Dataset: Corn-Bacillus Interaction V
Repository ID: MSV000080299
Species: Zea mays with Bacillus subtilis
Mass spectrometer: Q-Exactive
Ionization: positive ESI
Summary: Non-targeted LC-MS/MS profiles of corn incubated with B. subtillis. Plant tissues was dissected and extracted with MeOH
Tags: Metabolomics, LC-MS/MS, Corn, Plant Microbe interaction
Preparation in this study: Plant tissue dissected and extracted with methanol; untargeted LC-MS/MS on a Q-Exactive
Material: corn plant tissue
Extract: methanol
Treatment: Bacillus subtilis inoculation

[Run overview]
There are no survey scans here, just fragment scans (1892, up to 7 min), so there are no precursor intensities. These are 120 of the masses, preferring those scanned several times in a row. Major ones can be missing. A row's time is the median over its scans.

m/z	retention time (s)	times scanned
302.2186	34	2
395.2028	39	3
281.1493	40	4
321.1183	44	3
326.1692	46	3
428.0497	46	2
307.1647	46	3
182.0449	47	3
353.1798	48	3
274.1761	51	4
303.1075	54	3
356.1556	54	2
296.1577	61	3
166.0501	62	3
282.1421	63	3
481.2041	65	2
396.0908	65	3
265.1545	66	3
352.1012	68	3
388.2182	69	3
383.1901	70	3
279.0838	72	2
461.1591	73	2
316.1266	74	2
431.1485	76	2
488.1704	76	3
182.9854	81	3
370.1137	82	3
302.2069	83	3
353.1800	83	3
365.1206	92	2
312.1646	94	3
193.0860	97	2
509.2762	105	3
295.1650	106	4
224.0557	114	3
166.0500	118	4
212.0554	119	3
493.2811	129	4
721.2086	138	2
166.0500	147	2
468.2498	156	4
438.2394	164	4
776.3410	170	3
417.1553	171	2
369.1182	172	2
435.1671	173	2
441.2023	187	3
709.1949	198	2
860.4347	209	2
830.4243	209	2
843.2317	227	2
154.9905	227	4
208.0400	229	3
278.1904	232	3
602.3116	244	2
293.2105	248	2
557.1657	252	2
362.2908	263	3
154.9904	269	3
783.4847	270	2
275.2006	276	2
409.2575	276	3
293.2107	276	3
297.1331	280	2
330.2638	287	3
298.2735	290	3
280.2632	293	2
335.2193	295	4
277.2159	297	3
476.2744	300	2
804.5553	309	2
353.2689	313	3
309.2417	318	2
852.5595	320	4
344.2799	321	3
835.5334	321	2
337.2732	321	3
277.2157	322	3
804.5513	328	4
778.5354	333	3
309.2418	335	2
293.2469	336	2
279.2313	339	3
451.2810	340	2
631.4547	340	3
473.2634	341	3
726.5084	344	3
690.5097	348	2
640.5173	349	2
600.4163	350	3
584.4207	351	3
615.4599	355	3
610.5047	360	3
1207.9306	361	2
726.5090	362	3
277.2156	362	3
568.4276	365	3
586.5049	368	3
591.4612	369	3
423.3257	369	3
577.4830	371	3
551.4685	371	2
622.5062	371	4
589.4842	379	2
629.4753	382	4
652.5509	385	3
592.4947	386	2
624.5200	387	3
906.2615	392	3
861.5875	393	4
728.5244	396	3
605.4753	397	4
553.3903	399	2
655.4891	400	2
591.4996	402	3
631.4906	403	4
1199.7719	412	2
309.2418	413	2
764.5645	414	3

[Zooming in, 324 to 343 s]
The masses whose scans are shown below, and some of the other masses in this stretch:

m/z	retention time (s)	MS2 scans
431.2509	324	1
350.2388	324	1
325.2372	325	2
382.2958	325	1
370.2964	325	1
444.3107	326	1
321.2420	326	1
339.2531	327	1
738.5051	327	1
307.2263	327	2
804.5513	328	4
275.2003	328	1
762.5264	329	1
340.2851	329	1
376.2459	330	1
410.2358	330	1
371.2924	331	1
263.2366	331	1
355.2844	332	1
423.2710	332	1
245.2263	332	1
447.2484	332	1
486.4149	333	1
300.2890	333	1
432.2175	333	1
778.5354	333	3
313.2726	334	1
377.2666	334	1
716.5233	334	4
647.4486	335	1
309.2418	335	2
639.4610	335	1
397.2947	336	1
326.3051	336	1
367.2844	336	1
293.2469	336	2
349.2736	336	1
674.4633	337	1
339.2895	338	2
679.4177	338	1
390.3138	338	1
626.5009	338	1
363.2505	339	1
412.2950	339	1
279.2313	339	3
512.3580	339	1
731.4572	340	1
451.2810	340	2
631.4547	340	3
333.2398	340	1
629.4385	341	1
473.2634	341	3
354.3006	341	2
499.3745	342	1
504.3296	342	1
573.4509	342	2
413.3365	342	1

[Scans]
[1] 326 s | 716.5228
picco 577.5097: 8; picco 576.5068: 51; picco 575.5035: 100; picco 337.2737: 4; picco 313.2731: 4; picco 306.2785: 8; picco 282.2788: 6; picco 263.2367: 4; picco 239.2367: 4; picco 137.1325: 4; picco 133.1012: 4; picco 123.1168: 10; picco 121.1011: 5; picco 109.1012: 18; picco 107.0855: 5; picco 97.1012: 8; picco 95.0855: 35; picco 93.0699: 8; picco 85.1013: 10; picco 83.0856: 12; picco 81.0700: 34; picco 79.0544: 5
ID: Level 3: PE 34:2 | C39H74NO8P | [M+H]+.
Peak assignments:
  m/z 79.0544 C6H7+
  m/z 81.0700 C6H9+
  m/z 83.0856 C6H11+
  m/z 85.1013 C6H13+
  m/z 93.0699 C7H9+
  m/z 95.0855 C7H11+
  m/z 97.1012 C7H13+
  m/z 107.0855 C8H11+
  m/z 109.1012 C8H13+
  m/z 121.1011 C9H13+
  m/z 123.1168 C9H15+
  m/z 137.1325 C10H17+
  m/z 239.2367 C16H31O+
  m/z 263.2367 C18H31O+
  m/z 282.2788 C18H36NO+
  m/z 306.2785 C20H36NO+
  m/z 575.5035 C37H67O4+ (C2H8NO4P lost)

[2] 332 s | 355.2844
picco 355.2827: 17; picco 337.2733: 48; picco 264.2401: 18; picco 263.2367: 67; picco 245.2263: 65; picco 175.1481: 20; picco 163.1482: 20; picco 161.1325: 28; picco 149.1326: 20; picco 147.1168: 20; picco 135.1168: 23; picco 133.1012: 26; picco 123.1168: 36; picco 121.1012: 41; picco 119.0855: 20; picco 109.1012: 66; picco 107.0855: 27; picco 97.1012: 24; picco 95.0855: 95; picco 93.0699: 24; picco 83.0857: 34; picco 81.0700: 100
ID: C21H39O4+; most likely C21H38O4 as [M+H]+. No structure assigned. Confidence 0.96.
Peak assignments:
  m/z 81.0700 C6H9+
  m/z 83.0857 C6H11+
  m/z 93.0699 C7H9+
  m/z 95.0855 C7H11+
  m/z 97.1012 C7H13+
  m/z 107.0855 C8H11+
  m/z 109.1012 C8H13+
  m/z 119.0855 C9H11+
  m/z 121.1012 C9H13+
  m/z 123.1168 C9H15+
  m/z 133.1012 C10H13+
  m/z 135.1168 C10H15+
  m/z 147.1168 C11H15+
  m/z 149.1326 C11H17+
  m/z 161.1325 C12H17+
  m/z 163.1482 C12H19+ (C9H20O4 lost)
  m/z 175.1481 C13H19+
  m/z 245.2263 C18H29+
  m/z 263.2367 C18H31O+ (C3H8O3 lost)
  m/z 337.2733 C21H37O3+ (H2O lost)
  m/z 355.2827 C21H39O4+ precursor

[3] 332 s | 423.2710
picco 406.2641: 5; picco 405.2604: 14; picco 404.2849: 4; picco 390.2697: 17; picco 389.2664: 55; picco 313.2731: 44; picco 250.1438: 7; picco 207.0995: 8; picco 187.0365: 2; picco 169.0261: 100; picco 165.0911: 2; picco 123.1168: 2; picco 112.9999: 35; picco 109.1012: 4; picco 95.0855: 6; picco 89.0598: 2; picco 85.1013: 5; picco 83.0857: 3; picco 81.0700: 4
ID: Best ion formula, uncertain: C22H40NaO6+. Another ion of the same compound would help confirm this. Confidence 0.54.
Peak assignments:
  m/z 85.1013 C6H13+
  m/z 95.0855 C7H11+
  m/z 109.1012 C8H13+
  m/z 207.0995 C10H16NaO3+
  m/z 313.2731 C19H37O3+ (C3H3NaO3 lost)
  m/z 405.2604 C22H38NaO5+ (H2O lost)

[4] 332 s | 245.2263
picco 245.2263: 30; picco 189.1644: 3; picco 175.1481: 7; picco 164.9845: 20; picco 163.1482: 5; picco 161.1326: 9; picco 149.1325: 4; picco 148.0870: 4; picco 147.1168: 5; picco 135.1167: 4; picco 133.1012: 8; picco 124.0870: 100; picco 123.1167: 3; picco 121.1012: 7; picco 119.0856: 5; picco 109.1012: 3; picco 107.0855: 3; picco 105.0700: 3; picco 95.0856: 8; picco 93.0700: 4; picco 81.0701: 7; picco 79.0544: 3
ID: The ion is C18H29+. Some main peaks are unassigned, so the spectrum may be mixed.

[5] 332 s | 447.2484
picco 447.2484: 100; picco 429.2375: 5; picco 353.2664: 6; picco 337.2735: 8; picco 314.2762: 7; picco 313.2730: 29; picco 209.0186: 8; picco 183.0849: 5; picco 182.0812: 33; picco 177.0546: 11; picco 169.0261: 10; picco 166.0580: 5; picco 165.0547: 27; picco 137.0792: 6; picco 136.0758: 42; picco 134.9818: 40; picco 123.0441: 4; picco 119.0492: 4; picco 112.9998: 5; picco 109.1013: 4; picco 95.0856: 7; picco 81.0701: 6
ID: C20H41NaO7P+; most likely C20H41O7P as [M+Na]+. No structure assigned. Confidence 0.77.
Chance of each structure for C20H41O7P [M+Na]+:
  CCCCCCCCCCCCCCCC(=O)OCC(O)COP(=O)(O)OC: 0.44
  CCCCCCCCCCCCCCCC(=O)OC(CO)COP(=O)(O)OC (in silico): 0.03
  none of these: 0.53
Peak assignments:
  m/z 81.0701 C6H9+
  m/z 95.0856 C7H11+
  m/z 109.1013 C8H13+
  m/z 119.0492 C8H7O+
  m/z 123.0441 C7H7O2+
  m/z 134.9818 CH5NaO4P+
  m/z 165.0547 C9H9O3+
  m/z 177.0546 C10H9O3+
  m/z 209.0186 C4H11NaO6P+
  m/z 313.2730 C19H37O3+ (CH4NaO4P lost)
  m/z 337.2735 C19H38NaO3+ (CH3O4P lost)
  m/z 353.2664 C19H38NaO4+ (CH3O3P lost)
  m/z 429.2375 C20H39NaO6P+ (H2O lost)
  m/z 447.2484 C20H41NaO7P+ precursor

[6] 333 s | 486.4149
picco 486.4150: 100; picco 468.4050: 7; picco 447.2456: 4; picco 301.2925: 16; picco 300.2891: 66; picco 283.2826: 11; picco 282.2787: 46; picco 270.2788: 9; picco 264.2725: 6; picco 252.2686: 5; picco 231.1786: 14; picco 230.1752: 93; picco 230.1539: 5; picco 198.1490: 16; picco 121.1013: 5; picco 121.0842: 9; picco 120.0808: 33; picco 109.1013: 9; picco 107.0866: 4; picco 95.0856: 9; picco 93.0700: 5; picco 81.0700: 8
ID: Tentatively the lipid Cer 28:1;O4 (C28H55NO5, [M+H]+). Confidence 0.53.
Peak assignments:
  m/z 81.0700 C6H9+
  m/z 93.0700 C7H9+
  m/z 95.0856 C7H11+
  m/z 109.1013 C8H13+
  m/z 120.0808 C8H10N+
  m/z 121.1013 C9H13+
  m/z 198.1490 C11H20NO2+
  m/z 230.1539 C15H20NO+
  m/z 230.1752 C12H24NO3+
  m/z 252.2686 C17H34N+
  m/z 270.2788 C17H36NO+
  m/z 282.2787 C18H36NO+
  m/z 300.2891 C18H38NO2+ (C10H18O3 lost)
  m/z 468.4050 C28H54NO4+ (H2O lost)
  m/z 486.4150 C28H56NO5+ precursor

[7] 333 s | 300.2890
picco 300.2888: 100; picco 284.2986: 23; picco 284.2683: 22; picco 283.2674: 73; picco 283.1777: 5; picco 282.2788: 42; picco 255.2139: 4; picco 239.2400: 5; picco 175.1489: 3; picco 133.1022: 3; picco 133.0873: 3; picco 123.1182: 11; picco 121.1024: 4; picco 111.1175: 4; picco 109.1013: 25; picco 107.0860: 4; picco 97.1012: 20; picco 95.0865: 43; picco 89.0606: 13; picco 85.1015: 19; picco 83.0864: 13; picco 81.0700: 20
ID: The ion is C18H38NO2+. Confidence 1.00. Class: Organonitrogen compounds.
Peak assignments:
  m/z 81.0700 C6H9+
  m/z 83.0864 C6H11+
  m/z 85.1015 C6H13+
  m/z 95.0865 C7H11+
  m/z 97.1012 C7H13+
  m/z 107.0860 C8H11+
  m/z 109.1013 C8H13+
  m/z 111.1175 C8H15+ (C10H23NO2 lost)
  m/z 133.1022 C10H13+
  m/z 282.2788 C18H36NO+ (H2O lost)
  m/z 300.2888 C18H38NO2+ precursor

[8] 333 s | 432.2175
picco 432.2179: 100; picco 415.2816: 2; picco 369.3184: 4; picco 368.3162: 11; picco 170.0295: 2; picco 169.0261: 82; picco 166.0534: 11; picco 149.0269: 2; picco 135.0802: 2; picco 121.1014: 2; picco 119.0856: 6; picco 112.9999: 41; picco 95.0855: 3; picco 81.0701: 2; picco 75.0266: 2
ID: C22H35NNaO4S+; most likely C22H35NO4S as [M+Na]+. No structure assigned. Another ion of the same compound would help confirm this. Confidence 0.75.
Peak assignments:
  m/z 119.0856 C9H11+
  m/z 166.0534 C5H12NO3S+
  m/z 169.0261 C9H6NaO2+
  m/z 432.2179 C22H35NNaO4S+ precursor

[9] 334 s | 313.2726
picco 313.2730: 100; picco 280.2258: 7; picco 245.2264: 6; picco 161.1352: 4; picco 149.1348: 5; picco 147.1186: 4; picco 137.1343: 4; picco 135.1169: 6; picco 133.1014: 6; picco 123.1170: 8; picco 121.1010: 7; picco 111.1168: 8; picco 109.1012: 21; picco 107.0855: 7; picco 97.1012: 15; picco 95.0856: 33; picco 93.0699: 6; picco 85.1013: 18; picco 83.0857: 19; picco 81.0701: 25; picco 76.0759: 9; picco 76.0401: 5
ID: Tentatively the lipid MG 16:0 (C19H38O4, [M+H-H2O]+). Confidence 0.51.
Peak assignments:
  m/z 81.0701 C6H9+
  m/z 83.0857 C6H11+
  m/z 85.1013 C6H13+
  m/z 93.0699 C7H9+
  m/z 95.0856 C7H11+
  m/z 97.1012 C7H13+
  m/z 107.0855 C8H11+
  m/z 109.1012 C8H13+
  m/z 111.1168 C8H15+
  m/z 121.1010 C9H13+
  m/z 123.1170 C9H15+ (C10H22O3 lost)
  m/z 133.1014 C10H13+
  m/z 135.1169 C10H15+
  m/z 245.2264 C18H29+
  m/z 313.2730 C19H37O3+ precursor

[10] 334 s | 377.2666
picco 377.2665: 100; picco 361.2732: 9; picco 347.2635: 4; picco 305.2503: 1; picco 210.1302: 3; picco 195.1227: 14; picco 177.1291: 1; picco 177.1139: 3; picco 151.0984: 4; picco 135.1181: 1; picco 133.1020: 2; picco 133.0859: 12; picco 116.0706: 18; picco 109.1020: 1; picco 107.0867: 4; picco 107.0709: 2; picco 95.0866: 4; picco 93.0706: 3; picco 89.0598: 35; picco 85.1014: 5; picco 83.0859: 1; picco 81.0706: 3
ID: Elutes with scan 2, and together they fit one molecule, C21H38O4, as [M+H]+ there and [M+Na]+ here. That would make the ion C21H38NaO4+.

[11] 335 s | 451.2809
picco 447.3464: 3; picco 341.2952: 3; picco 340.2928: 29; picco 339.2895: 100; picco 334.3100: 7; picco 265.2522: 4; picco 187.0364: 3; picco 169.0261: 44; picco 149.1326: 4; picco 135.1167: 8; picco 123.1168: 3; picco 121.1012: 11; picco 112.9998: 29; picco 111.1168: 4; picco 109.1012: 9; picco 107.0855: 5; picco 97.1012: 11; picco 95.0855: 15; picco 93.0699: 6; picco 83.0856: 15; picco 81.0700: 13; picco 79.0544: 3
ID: [M+H]+ of C22H43O7P; a weak lead is CCCCCCCCC=CCCCCCCCC(=O)OCC(O)COP(=O)(O)OC or something close to it. Confidence 0.63. Class: Glycerophospholipids.
Peak assignments:
  m/z 81.0700 C6H9+
  m/z 83.0856 C6H11+
  m/z 93.0699 C7H9+
  m/z 95.0855 C7H11+
  m/z 97.1012 C7H13+
  m/z 107.0855 C8H11+
  m/z 109.1012 C8H13+
  m/z 111.1168 C8H15+
  m/z 112.9998 CH6O4P+
  m/z 121.1012 C9H13+
  m/z 135.1167 C10H15+
  m/z 149.1326 C11H17+
  m/z 169.0261 C4H10O5P+
  m/z 339.2895 C21H39O3+ (CH5O4P lost)

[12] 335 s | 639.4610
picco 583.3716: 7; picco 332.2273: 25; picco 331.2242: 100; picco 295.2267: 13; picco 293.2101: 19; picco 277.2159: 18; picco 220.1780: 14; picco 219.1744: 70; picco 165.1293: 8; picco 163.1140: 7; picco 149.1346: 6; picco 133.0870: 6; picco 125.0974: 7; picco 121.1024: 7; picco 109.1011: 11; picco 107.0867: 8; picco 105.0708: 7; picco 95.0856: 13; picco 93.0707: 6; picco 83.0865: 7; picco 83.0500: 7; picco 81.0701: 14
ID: Small ions: 109.1011 C8H13+, 105.0708 C8H9+, 95.0856 C7H11+, 93.0707 C7H9+, 83.0865 C6H11+, 83.0500 C5H7O+, 81.0701 C6H9+. No confident formula. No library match.

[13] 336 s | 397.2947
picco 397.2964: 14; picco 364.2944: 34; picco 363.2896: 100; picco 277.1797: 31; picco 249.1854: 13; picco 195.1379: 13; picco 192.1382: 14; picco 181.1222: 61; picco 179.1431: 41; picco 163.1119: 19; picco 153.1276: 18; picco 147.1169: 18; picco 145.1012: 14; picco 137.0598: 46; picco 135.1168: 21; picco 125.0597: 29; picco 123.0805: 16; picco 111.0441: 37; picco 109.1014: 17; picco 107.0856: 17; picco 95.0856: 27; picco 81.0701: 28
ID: Formula candidates: C23H41O5+, score 0.52. If right, neutral C23H40O5, [M+H]+. Under C23H41O5+: fragments: 249.1854 C16H25O2+, 195.1379 C12H19O2+, 181.1222 C11H17O2+, 179.1431 C12H19O+, 163.1119 C11H15O+, 153.1276 C10H17O+, 147.1169 C11H15+, 145.1012 C11H13+, 137.0598 C8H9O2+, 135.1168 C10H15+, 125.0597 C7H9O2+, 123.0805 C8H11O+, 111.0441 C6H7O2+, 109.1014 C8H13+, 107.0856 C8H11+, 95.0856 C7H11+, 81.0701 C6H9+. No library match.

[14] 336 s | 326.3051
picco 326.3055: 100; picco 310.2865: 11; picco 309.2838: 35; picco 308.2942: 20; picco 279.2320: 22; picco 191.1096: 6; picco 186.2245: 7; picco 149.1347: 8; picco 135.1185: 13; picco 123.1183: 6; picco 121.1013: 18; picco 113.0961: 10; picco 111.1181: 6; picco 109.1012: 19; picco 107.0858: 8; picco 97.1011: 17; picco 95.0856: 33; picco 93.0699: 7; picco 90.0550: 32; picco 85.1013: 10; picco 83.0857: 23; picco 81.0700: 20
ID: The ion is C20H40NO2+. Confidence 1.00.
Peak assignments:
  m/z 81.0700 C6H9+
  m/z 83.0857 C6H11+
  m/z 85.1013 C6H13+
  m/z 90.0550 C3H8NO2+
  m/z 93.0699 C7H9+
  m/z 95.0856 C7H11+
  m/z 97.1011 C7H13+
  m/z 107.0858 C8H11+
  m/z 109.1012 C8H13+
  m/z 113.0961 C7H13O+
  m/z 121.1013 C9H13+
  m/z 308.2942 C20H38NO+ (H2O lost)
  m/z 326.3055 C20H40NO2+ precursor

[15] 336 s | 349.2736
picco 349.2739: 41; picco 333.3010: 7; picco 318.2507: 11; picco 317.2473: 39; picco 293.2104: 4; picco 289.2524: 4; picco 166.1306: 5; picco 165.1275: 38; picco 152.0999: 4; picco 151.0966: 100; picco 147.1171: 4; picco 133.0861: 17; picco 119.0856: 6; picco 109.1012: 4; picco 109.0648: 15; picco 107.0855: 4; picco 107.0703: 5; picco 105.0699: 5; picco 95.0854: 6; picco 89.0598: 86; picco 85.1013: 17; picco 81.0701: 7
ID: C22H37O3+; most likely C22H36O3 as [M+H]+. No structure assigned. Confidence 0.78.
Peak assignments:
  m/z 81.0701 C6H9+
  m/z 85.1013 C6H13+
  m/z 95.0854 C7H11+
  m/z 105.0699 C8H9+
  m/z 107.0703 C4H11O3+
  m/z 109.0648 C7H9O+
  m/z 109.1012 C8H13+
  m/z 119.0856 C9H11+
  m/z 147.1171 C11H15+
  m/z 165.1275 C11H17O+ (C11H20O2 lost)
  m/z 289.2524 C20H33O+ (C2H4O2 lost)
  m/z 293.2104 C18H29O3+ (C4H8 lost)
  m/z 317.2473 C21H33O2+ (CH4O lost)
  m/z 349.2739 C22H37O3+ precursor

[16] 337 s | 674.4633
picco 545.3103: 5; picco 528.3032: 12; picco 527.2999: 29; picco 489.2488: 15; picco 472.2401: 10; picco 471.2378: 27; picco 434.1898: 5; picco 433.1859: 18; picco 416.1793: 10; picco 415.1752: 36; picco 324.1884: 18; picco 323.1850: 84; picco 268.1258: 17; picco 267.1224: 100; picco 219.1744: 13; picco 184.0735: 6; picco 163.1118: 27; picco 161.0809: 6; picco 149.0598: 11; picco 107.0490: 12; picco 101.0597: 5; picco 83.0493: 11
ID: [M+NH4]+ of C39H60O8, probably CC(C)(C)c1cc(CCC(=O)OCC(CO)(CO)COC(=O)CCc2cc(C(C)(C)C)c(O)c(C(C)(C)C)c2)cc(C(C)(C)C)c1O. Confidence 0.75. Class: Benzene and substituted derivatives.
Chance of each structure for C39H60O8 [M+NH4]+:
  CC(C)(C)c1cc(CCC(=O)OCC(CO)(CO)COC(=O)CCc2cc(C(C)(C)C)c(O)c(C(C)(C)C)c2)cc(C(C)(C)C)c1O: 0.75
  none of these: 0.25
Peak assignments:
  m/z 83.0493 C5H7O+
  m/z 101.0597 C5H9O2+
  m/z 107.0490 C7H7O+ hydroxybenzyl
  m/z 149.0598 C9H9O2+
  m/z 161.0809 C7H13O4+
  m/z 163.1118 C11H15O+
  m/z 219.1744 C15H23O+
  m/z 267.1224 C14H19O5+
  m/z 323.1850 C18H27O5+
  m/z 433.1859 C23H29O8+
  m/z 489.2488 C27H37O8+ (C12H27N lost)
  m/z 545.3103 C31H45O8+ (C8H19N lost)

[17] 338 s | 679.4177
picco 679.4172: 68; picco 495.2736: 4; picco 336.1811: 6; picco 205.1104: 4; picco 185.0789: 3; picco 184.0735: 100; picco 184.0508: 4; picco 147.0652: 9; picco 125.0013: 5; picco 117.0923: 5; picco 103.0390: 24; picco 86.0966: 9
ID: Elutes with scan 16, and together they fit one molecule, C39H60O8, as [M+NH4]+ there and [M+Na]+ here. Going by this scan only: Small ions: 103.0390 C4H7O3+, 86.0966 C5H12N+. No confident formula. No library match.

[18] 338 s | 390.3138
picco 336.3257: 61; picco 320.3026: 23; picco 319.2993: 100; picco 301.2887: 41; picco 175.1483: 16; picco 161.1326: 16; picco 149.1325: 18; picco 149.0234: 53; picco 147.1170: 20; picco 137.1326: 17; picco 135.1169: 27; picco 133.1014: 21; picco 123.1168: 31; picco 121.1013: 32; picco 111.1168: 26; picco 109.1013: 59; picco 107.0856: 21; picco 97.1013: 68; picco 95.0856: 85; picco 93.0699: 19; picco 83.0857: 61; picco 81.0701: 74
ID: Small ions: 161.1326 C12H17+, 149.1325 C11H17+, 147.1170 C11H15+, 137.1326 C10H17+, 135.1169 C10H15+, 133.1014 C10H13+, 123.1168 C9H15+, 121.1013 C9H13+, 111.1168 C8H15+, 109.1013 C8H13+, 107.0856 C8H11+, 97.1013 C7H13+, 95.0856 C7H11+, 93.0699 C7H9+, 83.0857 C6H11+, 81.0701 C6H9+. No confident formula. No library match.

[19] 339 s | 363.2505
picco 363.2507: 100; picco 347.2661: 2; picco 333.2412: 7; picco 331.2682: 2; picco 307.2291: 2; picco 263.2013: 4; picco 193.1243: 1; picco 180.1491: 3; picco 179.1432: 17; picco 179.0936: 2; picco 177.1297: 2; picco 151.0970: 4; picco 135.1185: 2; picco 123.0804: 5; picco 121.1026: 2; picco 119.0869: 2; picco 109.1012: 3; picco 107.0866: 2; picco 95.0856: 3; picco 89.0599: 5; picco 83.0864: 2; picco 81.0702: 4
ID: Best ion formula, uncertain: C20H36NaO4+. Confidence 0.57.
Peak assignments:
  m/z 81.0702 C6H9+
  m/z 83.0864 C6H11+
  m/z 95.0856 C7H11+
  m/z 109.1012 C8H13+
  m/z 123.0804 C8H11O+
  m/z 151.0970 C6H15O4+
  m/z 179.1432 C12H19O+ (C8H17NaO3 lost)
  m/z 263.2013 C17H27O2+
  m/z 333.2412 C19H34NaO3+ (CH2O lost)
  m/z 363.2507 C20H36NaO4+ precursor

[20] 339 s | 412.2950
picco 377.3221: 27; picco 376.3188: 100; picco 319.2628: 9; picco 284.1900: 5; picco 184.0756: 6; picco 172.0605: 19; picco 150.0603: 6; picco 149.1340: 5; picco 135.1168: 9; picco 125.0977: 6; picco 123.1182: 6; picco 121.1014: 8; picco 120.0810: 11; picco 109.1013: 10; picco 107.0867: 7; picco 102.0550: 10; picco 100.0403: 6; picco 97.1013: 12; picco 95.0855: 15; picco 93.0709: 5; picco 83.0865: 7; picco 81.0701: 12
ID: Neutral losses: HCl to 376.3188. Small ions: 135.1168 C10H15+, 121.1014 C9H13+, 120.0810 C8H10N+, 109.1013 C8H13+, 102.0550 C4H8NO2+, 97.1013 C7H13+, 95.0855 C7H11+, 83.0865 C6H11+, 81.0701 C6H9+. No confident formula. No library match.

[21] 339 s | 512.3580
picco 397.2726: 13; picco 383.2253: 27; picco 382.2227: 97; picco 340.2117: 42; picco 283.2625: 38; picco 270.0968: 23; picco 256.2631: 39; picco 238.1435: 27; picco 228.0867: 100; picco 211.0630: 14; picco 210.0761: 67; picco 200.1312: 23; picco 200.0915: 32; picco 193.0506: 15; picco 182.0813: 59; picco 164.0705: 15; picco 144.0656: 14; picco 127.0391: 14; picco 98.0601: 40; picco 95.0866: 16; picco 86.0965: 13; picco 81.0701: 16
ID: C28H50NO7+; most likely C28H49NO7 as [M+H]+. No structure assigned. A better scan would help confirm this. Confidence 0.72.
Peak assignments:
  m/z 81.0701 C6H9+
  m/z 86.0965 C5H12N+
  m/z 98.0601 C5H8NO+
  m/z 127.0391 C6H7O3+
  m/z 144.0656 C6H10NO3+
  m/z 164.0705 C9H10NO2+
  m/z 182.0813 C9H12NO3+
  m/z 193.0506 C10H9O4+
  m/z 200.0915 C9H14NO4+
  m/z 210.0761 C10H12NO4+
  m/z 211.0630 C13H9NO2+•
  m/z 228.0867 C10H14NO5+
  m/z 238.1435 C13H20NO3+
  m/z 256.2631 C16H34NO+
  m/z 270.0968 C12H16NO6+
  m/z 283.2625 C18H35O2+
  m/z 340.2117 C18H30NO5+ (C10H20O2 lost)
  m/z 382.2227 C20H32NO6+ (C8H18O lost)
  m/z 397.2726 C26H37O3+

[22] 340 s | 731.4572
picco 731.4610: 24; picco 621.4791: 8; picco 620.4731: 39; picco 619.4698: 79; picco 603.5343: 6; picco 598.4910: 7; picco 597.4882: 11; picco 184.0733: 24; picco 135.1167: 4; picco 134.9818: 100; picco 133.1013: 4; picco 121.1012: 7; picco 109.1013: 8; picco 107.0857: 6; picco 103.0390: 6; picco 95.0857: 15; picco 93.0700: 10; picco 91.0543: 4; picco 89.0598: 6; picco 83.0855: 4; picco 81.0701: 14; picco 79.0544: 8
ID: Small ions: 121.1012 C9H13+, 109.1013 C8H13+, 107.0857 C8H11+, 103.0390 C4H7O3+, 95.0857 C7H11+, 93.0700 C7H9+, 89.0598 C4H9O2+, 81.0701 C6H9+, 79.0544 C6H7+. No confident formula. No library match.

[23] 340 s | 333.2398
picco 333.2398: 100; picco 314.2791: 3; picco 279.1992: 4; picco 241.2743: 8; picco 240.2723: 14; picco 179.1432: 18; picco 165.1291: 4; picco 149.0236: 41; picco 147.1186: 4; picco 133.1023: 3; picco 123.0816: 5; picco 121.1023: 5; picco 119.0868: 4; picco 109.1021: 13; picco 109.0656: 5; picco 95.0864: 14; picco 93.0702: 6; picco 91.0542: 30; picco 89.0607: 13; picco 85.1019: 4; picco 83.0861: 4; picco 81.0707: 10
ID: The ion is C19H34NaO3+. Another ion of the same compound would help confirm this. Confidence 0.97.
Peak assignments:
  m/z 81.0707 C6H9+
  m/z 83.0861 C6H11+
  m/z 85.1019 C6H13+
  m/z 91.0542 C7H7+
  m/z 93.0702 C7H9+
  m/z 95.0864 C7H11+
  m/z 109.0656 C7H9O+
  m/z 109.1021 C8H13+
  m/z 179.1432 C12H19O+ (C7H15NaO2 lost)
  m/z 333.2398 C19H34NaO3+ precursor

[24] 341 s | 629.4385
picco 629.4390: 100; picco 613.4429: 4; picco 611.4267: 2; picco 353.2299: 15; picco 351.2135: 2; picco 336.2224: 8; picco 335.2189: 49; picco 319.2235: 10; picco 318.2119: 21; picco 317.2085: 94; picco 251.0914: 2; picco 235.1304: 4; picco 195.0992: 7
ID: C36H62NaO7+; most likely C36H62O7 as [M+Na]+. No structure assigned. Confidence 0.87. Class: Fatty Acyls.
Peak assignments:
  m/z 195.0992 C9H16NaO3+
  m/z 317.2085 C18H30NaO3+
  m/z 319.2235 C18H32NaO3+
  m/z 335.2189 C18H32NaO4+
  m/z 353.2299 C18H34NaO5+
  m/z 629.4390 C36H62NaO7+ precursor

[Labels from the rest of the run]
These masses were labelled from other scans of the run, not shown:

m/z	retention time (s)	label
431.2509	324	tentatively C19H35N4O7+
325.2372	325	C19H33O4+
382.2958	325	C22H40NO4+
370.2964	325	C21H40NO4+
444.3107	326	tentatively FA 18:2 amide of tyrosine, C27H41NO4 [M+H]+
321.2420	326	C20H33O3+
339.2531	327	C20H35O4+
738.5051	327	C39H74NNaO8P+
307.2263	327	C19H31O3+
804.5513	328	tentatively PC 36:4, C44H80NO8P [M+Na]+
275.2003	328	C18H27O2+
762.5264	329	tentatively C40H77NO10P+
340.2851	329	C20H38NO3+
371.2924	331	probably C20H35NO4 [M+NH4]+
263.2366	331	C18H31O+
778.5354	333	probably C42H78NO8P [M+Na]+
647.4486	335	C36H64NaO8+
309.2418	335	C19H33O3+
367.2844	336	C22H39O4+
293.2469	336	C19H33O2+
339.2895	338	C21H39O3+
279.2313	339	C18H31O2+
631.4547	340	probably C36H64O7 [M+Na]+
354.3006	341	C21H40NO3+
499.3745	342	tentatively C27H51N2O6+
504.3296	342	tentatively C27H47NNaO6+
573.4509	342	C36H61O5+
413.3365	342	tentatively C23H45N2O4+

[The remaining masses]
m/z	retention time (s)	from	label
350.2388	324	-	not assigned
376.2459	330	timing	probably [M+Na]+ of the molecule that gives 371.2924 (C20H35NO4)
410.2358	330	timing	probably [M+H]+ of the molecule that gives 432.2175 (C22H35NO4S)
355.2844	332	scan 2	probably C21H38O4 [M+H]+
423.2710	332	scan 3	tentatively C22H40NaO6+
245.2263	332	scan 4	probably C18H29+ (the spectrum may be mixed)
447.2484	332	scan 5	probably C20H41O7P [M+Na]+
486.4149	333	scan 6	tentatively Cer 28:1;O4, C28H55NO5 [M+H]+
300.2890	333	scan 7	C18H38NO2+
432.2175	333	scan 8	probably C22H35NO4S [M+Na]+
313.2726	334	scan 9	tentatively MG 16:0, C19H38O4 [M+H-H2O]+
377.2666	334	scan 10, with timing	probably [M+Na]+ of the molecule that gives 355.2844 (C21H38O4)
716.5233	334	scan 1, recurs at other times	PE 34:2, C39H74NO8P [M+H]+ (perhaps background, or a peak's tail)
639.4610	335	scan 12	not assigned
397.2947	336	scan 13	not assigned
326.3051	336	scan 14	C20H40NO2+
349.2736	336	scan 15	probably C22H36O3 [M+H]+
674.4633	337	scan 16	likely CC(C)(C)c1cc(CCC(=O)OCC(CO)(CO)COC(=O)CCc2cc(C(C)(C)C)c(O)c(C(C)(C)C)c2)cc(C(C)(C)C)c1O, C39H60O8 [M+NH4]+, usually a lab contaminant
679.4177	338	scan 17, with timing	probably [M+Na]+ of the molecule that gives 674.4633 (C39H60O8), usually a lab contaminant
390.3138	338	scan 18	not assigned
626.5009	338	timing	probably [M+NH4]+ of the molecule that gives 631.4547 (C36H64O7)
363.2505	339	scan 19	tentatively C20H36NaO4+
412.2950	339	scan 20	not assigned
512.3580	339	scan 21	probably C28H49NO7 [M+H]+
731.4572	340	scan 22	not assigned
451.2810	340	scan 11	tentatively CCCCCCCCC=CCCCCCCCC(=O)OCC(O)COP(=O)(O)OC or an isomer, C22H43O7P [M+H]+
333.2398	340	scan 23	probably C19H34NaO3+
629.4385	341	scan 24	probably C36H62O7 [M+Na]+
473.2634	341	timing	probably [M+Na]+ of the molecule that gives 451.2810 (tentatively CCCCCCCCC=CCCCCCCCC(=O)OCC(O)COP(=O)(O)OC or an isomer)

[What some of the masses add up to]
- At 331 s, 2 masses probably come from one molecule, C20H35NO4: 371.2924 [M+NH4]+ and 376.2459 [M+Na]+.
- At 332 s, 2 masses probably come from one molecule, C21H38O4: 355.2844 [M+H]+ and 377.2666 [M+Na]+.
- At 333 s, 2 masses probably come from one molecule, C22H35NO4S: 432.2175 [M+Na]+ and 410.2358 [M+H]+.
- At 337 s, 2 masses probably come from one molecule, likely CC(C)(C)c1cc(CCC(=O)OCC(CO)(CO)COC(=O)CCc2cc(C(C)(C)C)c(O)c(C(C)(C)C)c2)cc(C(C)(C)C)c1O (C39H60O8), usually a lab contaminant: 674.4633 [M+NH4]+ and 679.4177 [M+Na]+.
- At 340 s, 2 masses probably come from one molecule, tentatively CCCCCCCCC=CCCCCCCCC(=O)OCC(O)COP(=O)(O)OC or an isomer (C22H43O7P): 451.2810 [M+H]+ and 473.2634 [M+Na]+.
- At 340 s, 2 masses probably come from one molecule, C36H64O7: 631.4547 [M+Na]+ and 626.5009 [M+NH4]+.